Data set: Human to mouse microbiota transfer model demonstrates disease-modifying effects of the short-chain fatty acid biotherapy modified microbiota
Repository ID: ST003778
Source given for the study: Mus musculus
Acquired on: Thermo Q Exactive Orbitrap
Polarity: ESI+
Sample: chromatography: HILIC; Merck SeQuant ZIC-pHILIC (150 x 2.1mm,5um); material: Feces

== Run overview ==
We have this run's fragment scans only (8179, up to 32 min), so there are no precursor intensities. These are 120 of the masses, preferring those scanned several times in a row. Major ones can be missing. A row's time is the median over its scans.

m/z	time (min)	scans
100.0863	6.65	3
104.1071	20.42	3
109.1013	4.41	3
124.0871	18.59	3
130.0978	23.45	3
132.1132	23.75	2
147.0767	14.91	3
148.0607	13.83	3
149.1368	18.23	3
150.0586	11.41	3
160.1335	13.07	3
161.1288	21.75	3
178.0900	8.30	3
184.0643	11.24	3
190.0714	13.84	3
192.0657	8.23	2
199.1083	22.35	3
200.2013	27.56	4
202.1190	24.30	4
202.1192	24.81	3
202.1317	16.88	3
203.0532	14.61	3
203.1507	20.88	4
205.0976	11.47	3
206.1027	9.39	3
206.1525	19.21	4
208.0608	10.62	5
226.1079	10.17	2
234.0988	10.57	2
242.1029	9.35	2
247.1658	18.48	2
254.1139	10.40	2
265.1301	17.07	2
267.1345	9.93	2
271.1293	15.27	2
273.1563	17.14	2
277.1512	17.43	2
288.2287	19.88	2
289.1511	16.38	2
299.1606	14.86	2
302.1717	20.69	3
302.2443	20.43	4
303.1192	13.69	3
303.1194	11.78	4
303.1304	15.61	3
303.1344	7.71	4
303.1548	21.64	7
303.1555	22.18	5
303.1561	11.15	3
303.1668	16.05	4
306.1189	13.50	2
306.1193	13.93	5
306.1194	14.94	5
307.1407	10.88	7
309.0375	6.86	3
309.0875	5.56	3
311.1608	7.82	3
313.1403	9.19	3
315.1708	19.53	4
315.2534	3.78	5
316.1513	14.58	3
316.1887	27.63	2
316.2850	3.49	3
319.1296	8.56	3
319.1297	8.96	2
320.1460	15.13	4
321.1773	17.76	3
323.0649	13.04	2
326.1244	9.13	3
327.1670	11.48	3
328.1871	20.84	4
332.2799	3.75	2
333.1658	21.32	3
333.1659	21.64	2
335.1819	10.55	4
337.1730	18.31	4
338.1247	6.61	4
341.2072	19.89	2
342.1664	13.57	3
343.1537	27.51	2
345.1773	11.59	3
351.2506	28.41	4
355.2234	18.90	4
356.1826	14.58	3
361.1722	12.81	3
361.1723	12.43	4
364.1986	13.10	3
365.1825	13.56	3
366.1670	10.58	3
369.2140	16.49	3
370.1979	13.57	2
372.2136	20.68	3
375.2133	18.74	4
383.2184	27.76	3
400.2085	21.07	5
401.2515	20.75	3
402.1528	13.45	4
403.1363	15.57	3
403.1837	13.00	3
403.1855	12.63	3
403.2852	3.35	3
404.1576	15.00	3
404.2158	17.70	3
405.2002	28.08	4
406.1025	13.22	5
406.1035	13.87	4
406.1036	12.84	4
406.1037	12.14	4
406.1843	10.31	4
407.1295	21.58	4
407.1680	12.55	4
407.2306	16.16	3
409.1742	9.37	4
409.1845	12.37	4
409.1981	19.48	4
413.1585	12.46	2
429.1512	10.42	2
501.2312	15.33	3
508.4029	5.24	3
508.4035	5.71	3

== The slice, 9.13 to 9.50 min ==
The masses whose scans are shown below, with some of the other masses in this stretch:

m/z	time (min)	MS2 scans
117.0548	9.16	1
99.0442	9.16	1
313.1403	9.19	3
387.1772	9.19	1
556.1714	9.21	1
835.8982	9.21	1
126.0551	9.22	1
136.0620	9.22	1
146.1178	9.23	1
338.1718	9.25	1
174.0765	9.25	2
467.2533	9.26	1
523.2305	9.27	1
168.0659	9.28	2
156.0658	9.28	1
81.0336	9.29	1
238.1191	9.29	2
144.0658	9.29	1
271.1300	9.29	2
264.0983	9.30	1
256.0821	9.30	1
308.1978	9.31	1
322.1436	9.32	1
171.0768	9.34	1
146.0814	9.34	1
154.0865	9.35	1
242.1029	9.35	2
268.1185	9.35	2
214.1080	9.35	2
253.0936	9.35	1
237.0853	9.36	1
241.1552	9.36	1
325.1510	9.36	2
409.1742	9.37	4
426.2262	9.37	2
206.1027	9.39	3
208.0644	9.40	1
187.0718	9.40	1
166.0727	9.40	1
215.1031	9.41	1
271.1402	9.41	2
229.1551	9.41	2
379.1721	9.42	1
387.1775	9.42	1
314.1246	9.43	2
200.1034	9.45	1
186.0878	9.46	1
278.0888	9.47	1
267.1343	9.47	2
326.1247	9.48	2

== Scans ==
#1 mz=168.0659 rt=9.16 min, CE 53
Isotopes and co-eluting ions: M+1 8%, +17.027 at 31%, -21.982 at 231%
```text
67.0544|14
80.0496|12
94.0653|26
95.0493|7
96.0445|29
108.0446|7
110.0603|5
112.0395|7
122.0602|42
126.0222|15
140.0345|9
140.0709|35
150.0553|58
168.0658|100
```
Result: C8H10NO3+; most likely C8H9NO3 as [M+H]+. No structure assigned. (p = 0.82).
Ranked candidates for C8H9NO3 [M+H]+: 15% 3-(5-hydroxy-2-pyridinyl)propanoic acid, O=C(O)CCc1ccc(O)cn1 | 4% Pyridoxal, Cc1ncc(CO)c(C=O)c1O | 81% none of these
Peaks: 67.0544: C5H7+ | 80.0496: C5H6N+ loss of C3H4O3 | 94.0653: C6H8N+ loss of C2H2O3 | 95.0493: C6H7O+ loss of C2H3NO2 | 96.0445: C5H6NO+ loss of C3H4O2 | 108.0446: C6H6NO+ loss of C2H4O2 | 110.0603: C6H8NO+ loss of C2H2O2 | 112.0395: C5H6NO2+ loss of C3H4O | 122.0602: C7H8NO+ loss of CH2O2 | 140.0345: C6H6NO3+ loss of C2H4 | 140.0709: C7H10NO2+ loss of CO | 150.0553: C8H8NO2+ loss of H2O | 168.0658: precursor

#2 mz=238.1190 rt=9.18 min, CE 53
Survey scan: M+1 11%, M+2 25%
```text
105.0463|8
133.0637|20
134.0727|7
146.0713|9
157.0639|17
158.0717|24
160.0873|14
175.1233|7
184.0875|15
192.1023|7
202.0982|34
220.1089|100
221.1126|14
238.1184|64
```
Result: Ion formula probably C11H16N3O3+. (p = 0.53).
Peaks: 133.0637: C7H7N3+• | 146.0713: C8H8N3+ loss of C3H8O3 | 157.0639: C9H7N3+• | 158.0717: C9H8N3+ | 160.0873: C9H10N3+ loss of C2H6O3 | 184.0875: C11H10N3+ loss of 3 H2O | 202.0982: C11H12N3O+ loss of 2 H2O | 220.1089: C11H14N3O2+ loss of H2O | 238.1184: precursor

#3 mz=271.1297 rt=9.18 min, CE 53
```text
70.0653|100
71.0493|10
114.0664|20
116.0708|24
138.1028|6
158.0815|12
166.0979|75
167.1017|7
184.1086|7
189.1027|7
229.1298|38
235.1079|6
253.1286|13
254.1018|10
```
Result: Ion formula probably C12H19N2O5+. This ion alone may not settle the call. (p = 0.70) The spectrum may be mixed.
Peaks: 70.0653: C4H8N+ | 71.0493: C4H7O+ | 116.0708: C5H10NO2+ | 158.0815: C7H12NO3+ | 189.1027: C11H13N2O+ | 235.1079: C12H15N2O3+ loss of 2 H2O | 254.1018: C12H16NO5+ loss of NH3

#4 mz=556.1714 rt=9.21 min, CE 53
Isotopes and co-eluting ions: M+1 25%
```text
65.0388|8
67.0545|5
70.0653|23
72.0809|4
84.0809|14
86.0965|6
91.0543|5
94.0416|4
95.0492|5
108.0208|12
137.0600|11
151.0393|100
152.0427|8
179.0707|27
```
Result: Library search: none. Formula: undetermined. Small ions: 137.0600 C8H9O2+, 86.0965 C5H12N+, 84.0809 C5H10N+, 70.0653 C4H8N+, 67.0545 C5H7+, 65.0388 C5H5+. Often a marker: 70.0653 (proline immonium); isomers are possible.

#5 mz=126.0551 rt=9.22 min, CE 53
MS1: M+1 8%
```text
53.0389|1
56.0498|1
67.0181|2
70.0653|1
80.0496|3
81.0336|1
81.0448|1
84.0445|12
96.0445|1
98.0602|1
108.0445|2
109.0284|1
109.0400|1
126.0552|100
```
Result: Composition C6H8NO2+; not identified further. (p = 1.00).
Peaks: 53.0389: C4H5+ loss of C2H3NO2 | 56.0498: C3H6N+ loss of C3H2O2 | 67.0181: C4H3O+ loss of C2H5NO | 70.0653: C4H8N+ loss of C2O2 | 80.0496: C5H6N+ loss of CH2O2 | 81.0336: C5H5O+ loss of CH3NO | 84.0445: C4H6NO+ loss of C2H2O | 96.0445: C5H6NO+ loss of CH2O | 98.0602: C5H8NO+ loss of CO | 108.0445: C6H6NO+ loss of H2O | 109.0284: C6H5O2+ loss of NH3 | 126.0552: precursor

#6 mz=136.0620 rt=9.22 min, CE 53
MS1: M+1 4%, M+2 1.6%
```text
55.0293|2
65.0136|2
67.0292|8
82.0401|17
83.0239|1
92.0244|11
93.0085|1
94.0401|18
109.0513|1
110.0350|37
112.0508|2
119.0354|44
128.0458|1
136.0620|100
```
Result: Composition C5H6N5+; not identified further. (p = 1.00).
Peaks: 67.0292: C3H3N2+ loss of C2H3N3 | 82.0401: C3H4N3+ loss of C2H2N2 | 92.0244: C4H2N3+ loss of CH4N2 | 94.0401: C4H4N3+ loss of CH2N2 | 119.0354: C5H3N4+ loss of NH3 | 136.0620: precursor

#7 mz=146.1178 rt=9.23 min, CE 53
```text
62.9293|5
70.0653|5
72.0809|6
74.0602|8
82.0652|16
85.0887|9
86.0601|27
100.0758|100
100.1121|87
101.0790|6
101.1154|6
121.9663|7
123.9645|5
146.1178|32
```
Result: Composition C7H16NO2+; not identified further. (p = 1.00).
Peaks: 70.0653: C4H8N+ loss of C3H8O2 | 72.0809: C4H10N+ loss of C3H6O2 | 74.0602: C3H8NO+ loss of C4H8O | 82.0652: C5H8N+ | 86.0601: C4H8NO+ loss of C3H8O | 100.0758: C5H10NO+ loss of C2H6O | 100.1121: C6H14N+ loss of CH2O2 | 146.1178: precursor

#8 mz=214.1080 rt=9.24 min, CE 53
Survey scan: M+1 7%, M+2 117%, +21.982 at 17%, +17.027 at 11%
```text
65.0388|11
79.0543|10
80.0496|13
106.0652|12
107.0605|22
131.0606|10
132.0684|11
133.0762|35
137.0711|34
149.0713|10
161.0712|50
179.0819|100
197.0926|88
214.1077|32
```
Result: Ion formula probably C10H16NO4+. The call may need more than this one scan. Some main peaks are unassigned, so the spectrum may be mixed.

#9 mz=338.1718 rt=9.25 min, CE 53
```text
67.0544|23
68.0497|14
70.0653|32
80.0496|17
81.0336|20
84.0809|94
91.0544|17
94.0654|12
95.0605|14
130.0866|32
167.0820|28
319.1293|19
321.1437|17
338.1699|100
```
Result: Ion formula probably C16H24N3O5+. The call may need more than this one scan. (p = 0.68) The spectrum may be mixed.
Peaks: 67.0544: C5H7+ | 68.0497: C4H6N+ | 70.0653: C4H8N+ | 80.0496: C5H6N+ | 81.0336: C5H5O+ | 84.0809: C5H10N+ | 91.0544: C7H7+ | 94.0654: C6H8N+ | 95.0605: C5H7N2+ | 130.0866: C6H12NO2+ | 167.0820: C8H11N2O2+ | 338.1699: precursor

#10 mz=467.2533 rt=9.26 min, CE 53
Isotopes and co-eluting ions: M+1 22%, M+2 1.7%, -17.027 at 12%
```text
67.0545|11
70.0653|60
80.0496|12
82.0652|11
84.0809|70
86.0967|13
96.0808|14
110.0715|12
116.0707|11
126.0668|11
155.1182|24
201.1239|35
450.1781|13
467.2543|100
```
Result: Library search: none. Formula: undetermined. Small ions: 155.1182 C8H15N2O+, 126.0668 C5H8N3O+, 116.0707 C5H10NO2+, 110.0715 C5H8N3+, 96.0808 C6H10N+, 86.0967 C5H12N+, 84.0809 C5H10N+, 82.0652 C5H8N+, 80.0496 C5H6N+, 70.0653 C4H8N+, 67.0545 C5H7+. Often a marker: 110.0715 (histidine immonium), 86.0967 (leucine or isoleucine immonium), 84.0809 (lysine or pipecolate immonium); isomers are possible.

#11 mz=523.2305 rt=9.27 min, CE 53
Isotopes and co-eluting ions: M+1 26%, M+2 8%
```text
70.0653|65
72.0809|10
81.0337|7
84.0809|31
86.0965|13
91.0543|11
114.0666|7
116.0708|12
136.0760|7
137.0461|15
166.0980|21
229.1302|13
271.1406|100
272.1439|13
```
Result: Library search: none. Formula candidates: C26H31N6O6+ 0.22. Small ions: 166.0980 C8H12N3O+, 137.0461 C5H5N4O+, 136.0760 C8H10NO+, 116.0708 C5H10NO2+, 114.0666 C4H8N3O+, 91.0543 C7H7+, 86.0965 C5H12N+, 84.0809 C5H10N+, 81.0337 C5H5O+, 72.0809 C4H10N+, 70.0653 C4H8N+. Often a marker: 84.0809 (lysine or pipecolate immonium), 70.0653 (proline immonium); isomers are possible.

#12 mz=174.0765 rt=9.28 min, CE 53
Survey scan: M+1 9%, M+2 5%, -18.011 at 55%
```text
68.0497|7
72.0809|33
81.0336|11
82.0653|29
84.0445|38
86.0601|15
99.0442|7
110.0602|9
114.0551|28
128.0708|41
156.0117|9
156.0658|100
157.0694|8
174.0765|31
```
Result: Composition C7H12NO4+; not identified further. (p = 1.00).
Ranked candidates: 6% 2-(ethenylamino)pentanedioic acid, C=CNC(CCC(=O)O)C(=O)O as [M+H]+ | 4% 2-(1-hydroxyethylamino)pentanedioic acid, CC(O)NC(CCC(=O)O)C(=O)O as [M+H-H2O]+ | 90% none of these
Peaks: 68.0497: C4H6N+ | 72.0809: C4H10N+ | 81.0336: C5H5O+ loss of C2H7NO3 | 82.0653: C5H8N+ loss of C2H4O4 | 84.0445: C4H6NO+ loss of C3H6O3 | 86.0601: C4H8NO+ loss of C3H4O3 | 99.0442: C5H7O2+ loss of C2H5NO2 | 110.0602: C6H8NO+ loss of CH2O2 + H2O | 114.0551: C5H8NO2+ loss of C2H4O2 | 128.0708: C6H10NO2+ loss of CH2O2 | 156.0658: C7H10NO3+ loss of H2O | 174.0765: precursor

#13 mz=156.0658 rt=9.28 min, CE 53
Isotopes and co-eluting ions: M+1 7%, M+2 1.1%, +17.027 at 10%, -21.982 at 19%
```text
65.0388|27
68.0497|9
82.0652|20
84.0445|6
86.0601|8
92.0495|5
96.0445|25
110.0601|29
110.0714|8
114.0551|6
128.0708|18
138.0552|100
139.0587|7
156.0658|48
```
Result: Composition C7H10NO3+; not identified further. (p = 0.97).
Peaks: 65.0388: C5H5+ loss of C2H5NO3 | 68.0497: C4H6N+ loss of C3H4O3 | 82.0652: C5H8N+ loss of C2H2O3 | 84.0445: C4H6NO+ loss of C3H4O2 | 86.0601: C4H8NO+ loss of C3H2O2 | 92.0495: C6H6N+ loss of CH2O2 + H2O | 96.0445: C5H6NO+ loss of C2H4O2 | 110.0601: C6H8NO+ loss of CH2O2 | 114.0551: C5H8NO2+ loss of C2H2O | 128.0708: C6H10NO2+ loss of CO | 138.0552: C7H8NO2+ loss of H2O | 156.0658: precursor

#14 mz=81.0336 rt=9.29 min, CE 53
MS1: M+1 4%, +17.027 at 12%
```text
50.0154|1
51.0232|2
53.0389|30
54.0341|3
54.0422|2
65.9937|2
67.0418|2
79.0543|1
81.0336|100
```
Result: Composition C5H5O+; not identified further. Possibly formed in the source. (p = 0.95).
Peaks: 51.0232: C4H3+ loss of CH2O | 53.0389: C4H5+ loss of CO | 81.0336: precursor

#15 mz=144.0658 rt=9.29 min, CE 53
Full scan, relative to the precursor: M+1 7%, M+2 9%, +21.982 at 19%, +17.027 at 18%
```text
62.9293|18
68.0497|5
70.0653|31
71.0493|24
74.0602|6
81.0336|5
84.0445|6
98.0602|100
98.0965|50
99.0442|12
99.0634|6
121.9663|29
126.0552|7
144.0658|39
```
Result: Composition C6H10NO3+; not identified further. (p = 1.00).
Peaks: 68.0497: C4H6N+ loss of C2H4O3 | 70.0653: C4H8N+ loss of C2H2O3 | 71.0493: C4H7O+ loss of C2H3NO2 | 74.0602: C3H8NO+ loss of C3H2O2 | 81.0336: C5H5O+ loss of CH5NO2 | 84.0445: C4H6NO+ loss of C2H4O2 | 98.0602: C5H8NO+ loss of CH2O2 | 99.0442: C5H7O2+ loss of CH3NO | 126.0552: C6H8NO2+ loss of H2O | 144.0658: precursor

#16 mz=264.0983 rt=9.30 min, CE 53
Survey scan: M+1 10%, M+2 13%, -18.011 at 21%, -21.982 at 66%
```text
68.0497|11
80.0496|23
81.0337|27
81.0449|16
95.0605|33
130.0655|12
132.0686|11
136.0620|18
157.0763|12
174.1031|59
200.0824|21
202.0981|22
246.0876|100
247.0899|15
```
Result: C12H14N3O4+; most likely C12H13N3O4 as [M+H]+. No structure assigned. (p = 0.93).
Ranked candidates for C12H13N3O4 [M+H]+: 15% O=Cc1ccc(CO)n1C(Cc1cnc[nH]1)C(=O)O (in silico) | 85% none of these
Peaks: 68.0497: C4H6N+ | 80.0496: C5H6N+ | 81.0337: C5H5O+ | 81.0449: C4H5N2+ | 95.0605: C5H7N2+ | 130.0655: C9H8N+ | 132.0686: C8H8N2+• | 157.0763: C10H9N2+ | 174.1031: C10H12N3+ loss of C2H2O4 | 200.0824: C11H10N3O+ loss of CH2O2 + H2O | 202.0981: C11H12N3O+ loss of CH2O3 | 246.0876: C12H12N3O3+ loss of H2O

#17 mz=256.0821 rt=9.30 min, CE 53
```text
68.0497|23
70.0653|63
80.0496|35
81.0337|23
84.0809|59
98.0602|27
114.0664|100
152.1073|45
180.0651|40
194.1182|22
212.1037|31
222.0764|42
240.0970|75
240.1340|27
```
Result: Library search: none. Formula: undetermined. Neutral losses: C6H8O6 to 80.0496. Small ions: 152.1073 C9H14NO+, 114.0664 C4H8N3O+, 98.0602 C5H8NO+, 84.0809 C5H10N+, 81.0337 C5H5O+, 80.0496 C5H6N+, 70.0653 C4H8N+, 68.0497 C4H6N+. Often a marker: 84.0809 (lysine or pipecolate immonium), 70.0653 (proline immonium); isomers are possible. The spectrum may be mixed.

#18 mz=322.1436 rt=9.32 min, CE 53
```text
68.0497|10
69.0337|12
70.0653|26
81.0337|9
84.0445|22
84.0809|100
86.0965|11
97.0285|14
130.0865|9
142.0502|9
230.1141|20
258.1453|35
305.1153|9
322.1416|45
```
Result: C12H24N3O5S+; most likely C12H23N3O5S as [M+H]+. No structure assigned. The call may need more than this one scan. (p = 0.70) The spectrum may be mixed.
Ranked candidates for C12H23N3O5S [M+H]+: 13% COC(=O)C(NC(=O)C(CCSC)NC(=O)CN)C(C)O (in silico) | 87% none of these
Peaks: 68.0497: C4H6N+ | 69.0337: C4H5O+ | 70.0653: C4H8N+ | 81.0337: C5H5O+ | 84.0445: C4H6NO+ | 84.0809: C5H10N+ | 86.0965: C5H12N+ | 97.0285: C5H5O2+ | 130.0865: C6H12NO2+ | 142.0502: C6H8NO3+ | 230.1141: C9H16N3O4+ loss of C3H8OS | 258.1453: C11H20N3O4+ loss of CH4OS | 322.1416: precursor

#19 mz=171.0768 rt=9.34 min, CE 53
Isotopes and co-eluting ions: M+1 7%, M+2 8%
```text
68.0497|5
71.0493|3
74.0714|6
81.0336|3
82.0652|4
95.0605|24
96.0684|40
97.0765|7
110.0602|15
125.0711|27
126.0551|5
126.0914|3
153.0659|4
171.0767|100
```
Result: Level 3: related to the [M+H]+ ion of 1-Methyl-L-histidine, Cn1cnc(CC(N)C(=O)O)c1, with +O -HN (+0.9840 Da). That gives C7H10N2O3 ([M+H]+). The formula is firmer than the structure.
Peaks: 68.0497: C4H6N+ | 71.0493: C4H7O+ | 81.0336: C5H5O+ loss of C2H6N2O2 | 82.0652: C5H8N+ loss of C2H3NO3 | 95.0605: C5H7N2+ loss of C2H4O3 | 97.0765: C5H9N2+ loss of C2H2O3 | 110.0602: C6H8NO+ loss of CH3NO2 | 125.0711: C6H9N2O+ loss of CH2O2 | 126.0551: C6H8NO2+ loss of CH3NO | 153.0659: C7H9N2O2+ loss of H2O | 171.0767: precursor

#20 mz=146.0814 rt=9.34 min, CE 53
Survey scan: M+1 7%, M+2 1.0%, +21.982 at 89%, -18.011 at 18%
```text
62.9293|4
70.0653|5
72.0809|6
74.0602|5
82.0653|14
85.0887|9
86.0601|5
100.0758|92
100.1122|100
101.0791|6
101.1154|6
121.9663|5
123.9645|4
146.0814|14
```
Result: C6H12NO3+; most likely C6H11NO3 as [M+H]+. No structure assigned. (p = 0.90).
Peaks: 70.0653: C4H8N+ loss of C2H4O3 | 72.0809: C4H10N+ loss of C2H2O3 | 74.0602: C3H8NO+ loss of C3H4O2 | 82.0653: C5H8N+ loss of CH2O2 + H2O | 86.0601: C4H8NO+ loss of C2H4O2 | 100.0758: C5H10NO+ loss of CH2O2 | 146.0814: precursor

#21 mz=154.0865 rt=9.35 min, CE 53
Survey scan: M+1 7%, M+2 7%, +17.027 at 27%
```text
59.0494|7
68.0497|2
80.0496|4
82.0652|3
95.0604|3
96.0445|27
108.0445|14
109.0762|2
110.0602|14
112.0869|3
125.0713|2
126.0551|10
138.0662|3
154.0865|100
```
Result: Composition C8H12NO2+; not identified further. (p = 1.00).
Peaks: 59.0494: C3H7O+ loss of C5H5NO | 68.0497: C4H6N+ loss of C4H6O2 | 80.0496: C5H6N+ loss of C3H6O2 | 82.0652: C5H8N+ loss of C3H4O2 | 96.0445: C5H6NO+ loss of C3H6O | 108.0445: C6H6NO+ loss of C2H6O | 110.0602: C6H8NO+ loss of C2H4O | 126.0551: C6H8NO2+ loss of C2H4 | 154.0865: precursor

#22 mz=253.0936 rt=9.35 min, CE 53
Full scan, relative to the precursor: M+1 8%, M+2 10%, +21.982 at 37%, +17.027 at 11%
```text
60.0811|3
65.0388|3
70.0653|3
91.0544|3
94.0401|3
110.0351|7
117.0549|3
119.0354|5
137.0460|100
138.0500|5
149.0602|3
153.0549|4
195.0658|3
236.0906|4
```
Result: Level 3: C10H12N4O4 | [M+H]+ | Deoxyinosine or isomer | OCC1OC(n2cnc3c(O)ncnc32)CC1O.
Peaks: 94.0401: C4H4N3+ | 110.0351: C4H4N3O+ | 117.0549: C5H9O3+ | 119.0354: C5H3N4+ | 137.0460: C5H5N4O+

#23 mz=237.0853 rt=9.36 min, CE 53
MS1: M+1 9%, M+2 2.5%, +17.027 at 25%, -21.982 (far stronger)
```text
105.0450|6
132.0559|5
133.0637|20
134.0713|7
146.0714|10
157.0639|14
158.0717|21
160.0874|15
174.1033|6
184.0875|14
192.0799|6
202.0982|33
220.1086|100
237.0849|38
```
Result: Composition C9H14N2NaO4+; not identified further. This ion alone may not settle the call. Some main peaks are unassigned, so the spectrum may be mixed.

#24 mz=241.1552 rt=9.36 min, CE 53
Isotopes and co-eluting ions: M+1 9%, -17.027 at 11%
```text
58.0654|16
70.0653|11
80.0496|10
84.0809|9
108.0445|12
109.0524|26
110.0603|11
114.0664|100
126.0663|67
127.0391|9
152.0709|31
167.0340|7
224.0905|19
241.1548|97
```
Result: Ion formula probably C12H21N2O3+. The call may need more than this one scan.

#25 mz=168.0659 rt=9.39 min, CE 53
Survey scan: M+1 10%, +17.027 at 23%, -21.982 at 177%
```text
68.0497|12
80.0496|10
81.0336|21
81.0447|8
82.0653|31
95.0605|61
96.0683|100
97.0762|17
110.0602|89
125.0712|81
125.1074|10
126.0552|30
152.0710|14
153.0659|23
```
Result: Ion formula probably C8H10NO3+. Some main peaks are unassigned, so the spectrum may be mixed.

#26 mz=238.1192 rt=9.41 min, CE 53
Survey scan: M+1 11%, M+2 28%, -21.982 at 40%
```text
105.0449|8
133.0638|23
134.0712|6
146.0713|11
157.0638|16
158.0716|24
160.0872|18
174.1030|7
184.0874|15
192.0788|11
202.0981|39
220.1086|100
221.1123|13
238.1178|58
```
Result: Ion formula probably C11H16N3O3+. (p = 0.53).
Peaks: 105.0449: C6H5N2+ | 133.0638: C7H7N3+• | 134.0712: C7H8N3+ | 146.0713: C8H8N3+ loss of C3H8O3 | 157.0638: C9H7N3+• | 158.0716: C9H8N3+ | 160.0872: C9H10N3+ loss of C2H6O3 | 174.1030: C10H12N3+ loss of CH2O2 + H2O | 184.0874: C11H10N3+ loss of 3 H2O | 202.0981: C11H12N3O+ loss of 2 H2O | 220.1086: C11H14N3O2+ loss of H2O | 238.1178: precursor

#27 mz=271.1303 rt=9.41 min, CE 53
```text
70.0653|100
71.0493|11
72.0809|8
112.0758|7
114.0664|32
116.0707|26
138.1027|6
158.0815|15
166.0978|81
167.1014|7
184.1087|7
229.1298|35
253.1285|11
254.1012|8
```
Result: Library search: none. Formula: undetermined. Small ions: 158.0815 C7H12NO3+, 138.1027 C7H12N3+, 116.0707 C5H10NO2+, 114.0664 C4H8N3O+, 112.0758 C6H10NO+, 72.0809 C4H10N+, 71.0493 C4H7O+, 70.0653 C4H8N+. Often a marker: 70.0653 (proline immonium); isomers are possible. The spectrum may be mixed.

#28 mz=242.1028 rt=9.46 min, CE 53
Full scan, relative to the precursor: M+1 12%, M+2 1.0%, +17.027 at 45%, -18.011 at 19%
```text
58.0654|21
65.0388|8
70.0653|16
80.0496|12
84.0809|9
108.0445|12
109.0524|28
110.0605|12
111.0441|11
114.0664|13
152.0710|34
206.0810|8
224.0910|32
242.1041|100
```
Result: C11H16NO5+; most likely C11H15NO5 as [M+H]+. No structure assigned. (p = 0.84).
Ranked candidates for C11H15NO5 [M+H]+: 13% OCC1OC(Nc2ccc(O)cc2)C(O)C1O (in silico) | 3% 2-(4-hydroxyanilino)oxane-3,4,5-triol, Oc1ccc(NC2OCC(O)C(O)C2O)cc1 | 3% 2-(3-hydroxyanilino)-5-(hydroxymethyl)oxolane-3,4-diol, OCC1OC(Nc2cccc(O)c2)C(O)C1O | 81% none of these
Peaks: 58.0654: C3H8N+ | 65.0388: C5H5+ | 70.0653: C4H8N+ | 80.0496: C5H6N+ | 84.0809: C5H10N+ | 108.0445: C6H6NO+ | 109.0524: C6H7NO+• | 110.0605: C6H8NO+ | 111.0441: C6H7O2+ | 152.0710: C8H10NO2+ loss of C3H6O3 | 206.0810: C11H12NO3+ loss of 2 H2O | 242.1041: precursor

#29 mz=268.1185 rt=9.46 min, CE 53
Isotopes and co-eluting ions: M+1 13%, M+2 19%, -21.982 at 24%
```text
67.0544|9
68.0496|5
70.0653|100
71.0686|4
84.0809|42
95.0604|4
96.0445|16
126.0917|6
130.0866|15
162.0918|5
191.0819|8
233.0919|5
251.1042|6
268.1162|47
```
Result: Level 4: C13H17NO5 | [M+H]+.
Peaks: 67.0544: C5H7+ | 68.0496: C4H6N+ | 70.0653: C4H8N+ | 84.0809: C5H10N+ | 96.0445: C5H6NO+ | 126.0917: C7H12NO+ | 130.0866: C6H12NO2+ | 162.0918: C10H12NO+ | 268.1162: precursor

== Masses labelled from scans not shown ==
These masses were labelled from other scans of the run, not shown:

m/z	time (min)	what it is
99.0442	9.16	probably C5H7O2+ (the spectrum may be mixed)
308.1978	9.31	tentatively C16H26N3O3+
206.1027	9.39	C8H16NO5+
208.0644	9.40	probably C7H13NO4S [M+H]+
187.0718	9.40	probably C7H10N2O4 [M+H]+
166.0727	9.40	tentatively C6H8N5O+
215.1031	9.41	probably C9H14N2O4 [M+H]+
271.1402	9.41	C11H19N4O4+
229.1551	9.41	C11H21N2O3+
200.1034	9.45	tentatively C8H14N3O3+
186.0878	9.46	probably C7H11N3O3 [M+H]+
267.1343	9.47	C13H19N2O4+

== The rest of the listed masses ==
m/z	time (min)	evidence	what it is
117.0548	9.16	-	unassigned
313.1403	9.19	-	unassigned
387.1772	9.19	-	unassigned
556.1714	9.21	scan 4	unassigned
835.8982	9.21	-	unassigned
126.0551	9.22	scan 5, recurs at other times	C6H8NO2+ (perhaps background, or a peak's tail)
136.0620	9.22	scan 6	C5H6N5+
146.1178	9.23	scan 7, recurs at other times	C7H16NO2+ (perhaps background, or a peak's tail)
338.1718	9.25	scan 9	tentatively C16H24N3O5+ (the spectrum may be mixed)
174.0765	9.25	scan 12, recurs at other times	C7H12NO4+ (perhaps background, or a peak's tail)
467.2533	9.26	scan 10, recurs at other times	unassigned (perhaps background, or a peak's tail)
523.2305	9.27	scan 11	unassigned
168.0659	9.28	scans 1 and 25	probably C8H9NO3 [M+H]+
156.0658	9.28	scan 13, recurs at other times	C7H10NO3+ (perhaps background, or a peak's tail)
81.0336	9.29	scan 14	probably C5H5O+
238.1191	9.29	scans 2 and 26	tentatively C11H16N3O3+
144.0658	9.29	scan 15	C6H10NO3+
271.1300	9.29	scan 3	tentatively C12H19N2O5+ (the spectrum may be mixed)
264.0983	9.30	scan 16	probably C12H13N3O4 [M+H]+
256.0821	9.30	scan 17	unassigned
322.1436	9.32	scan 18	probably C12H23N3O5S [M+H]+ (the spectrum may be mixed)
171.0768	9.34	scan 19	probably C7H10N2O3 [M+H]+
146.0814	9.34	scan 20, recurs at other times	probably C6H11NO3 [M+H]+ (perhaps background, or a peak's tail)
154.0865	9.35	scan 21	C8H12NO2+
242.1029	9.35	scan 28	probably C11H15NO5 [M+H]+
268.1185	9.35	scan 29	probably C13H17NO5 [M+H]+
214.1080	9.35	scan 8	tentatively C10H16NO4+ (the spectrum may be mixed)
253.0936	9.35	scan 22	tentatively Deoxyinosine or an isomer, C10H12N4O4 [M+H]+
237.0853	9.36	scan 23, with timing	probably [M+Na]+ of the molecule that gives 215.1031 (C9H14N2O4)
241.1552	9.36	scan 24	tentatively C12H21N2O3+
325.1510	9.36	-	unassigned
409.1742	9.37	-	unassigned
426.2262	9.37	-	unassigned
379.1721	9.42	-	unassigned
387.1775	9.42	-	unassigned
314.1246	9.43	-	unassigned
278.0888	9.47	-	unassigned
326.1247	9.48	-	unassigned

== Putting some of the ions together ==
- At 9.41 min, 2 masses probably come from one molecule, C9H14N2O4: 215.1031 [M+H]+ and 237.0853 [M+Na]+.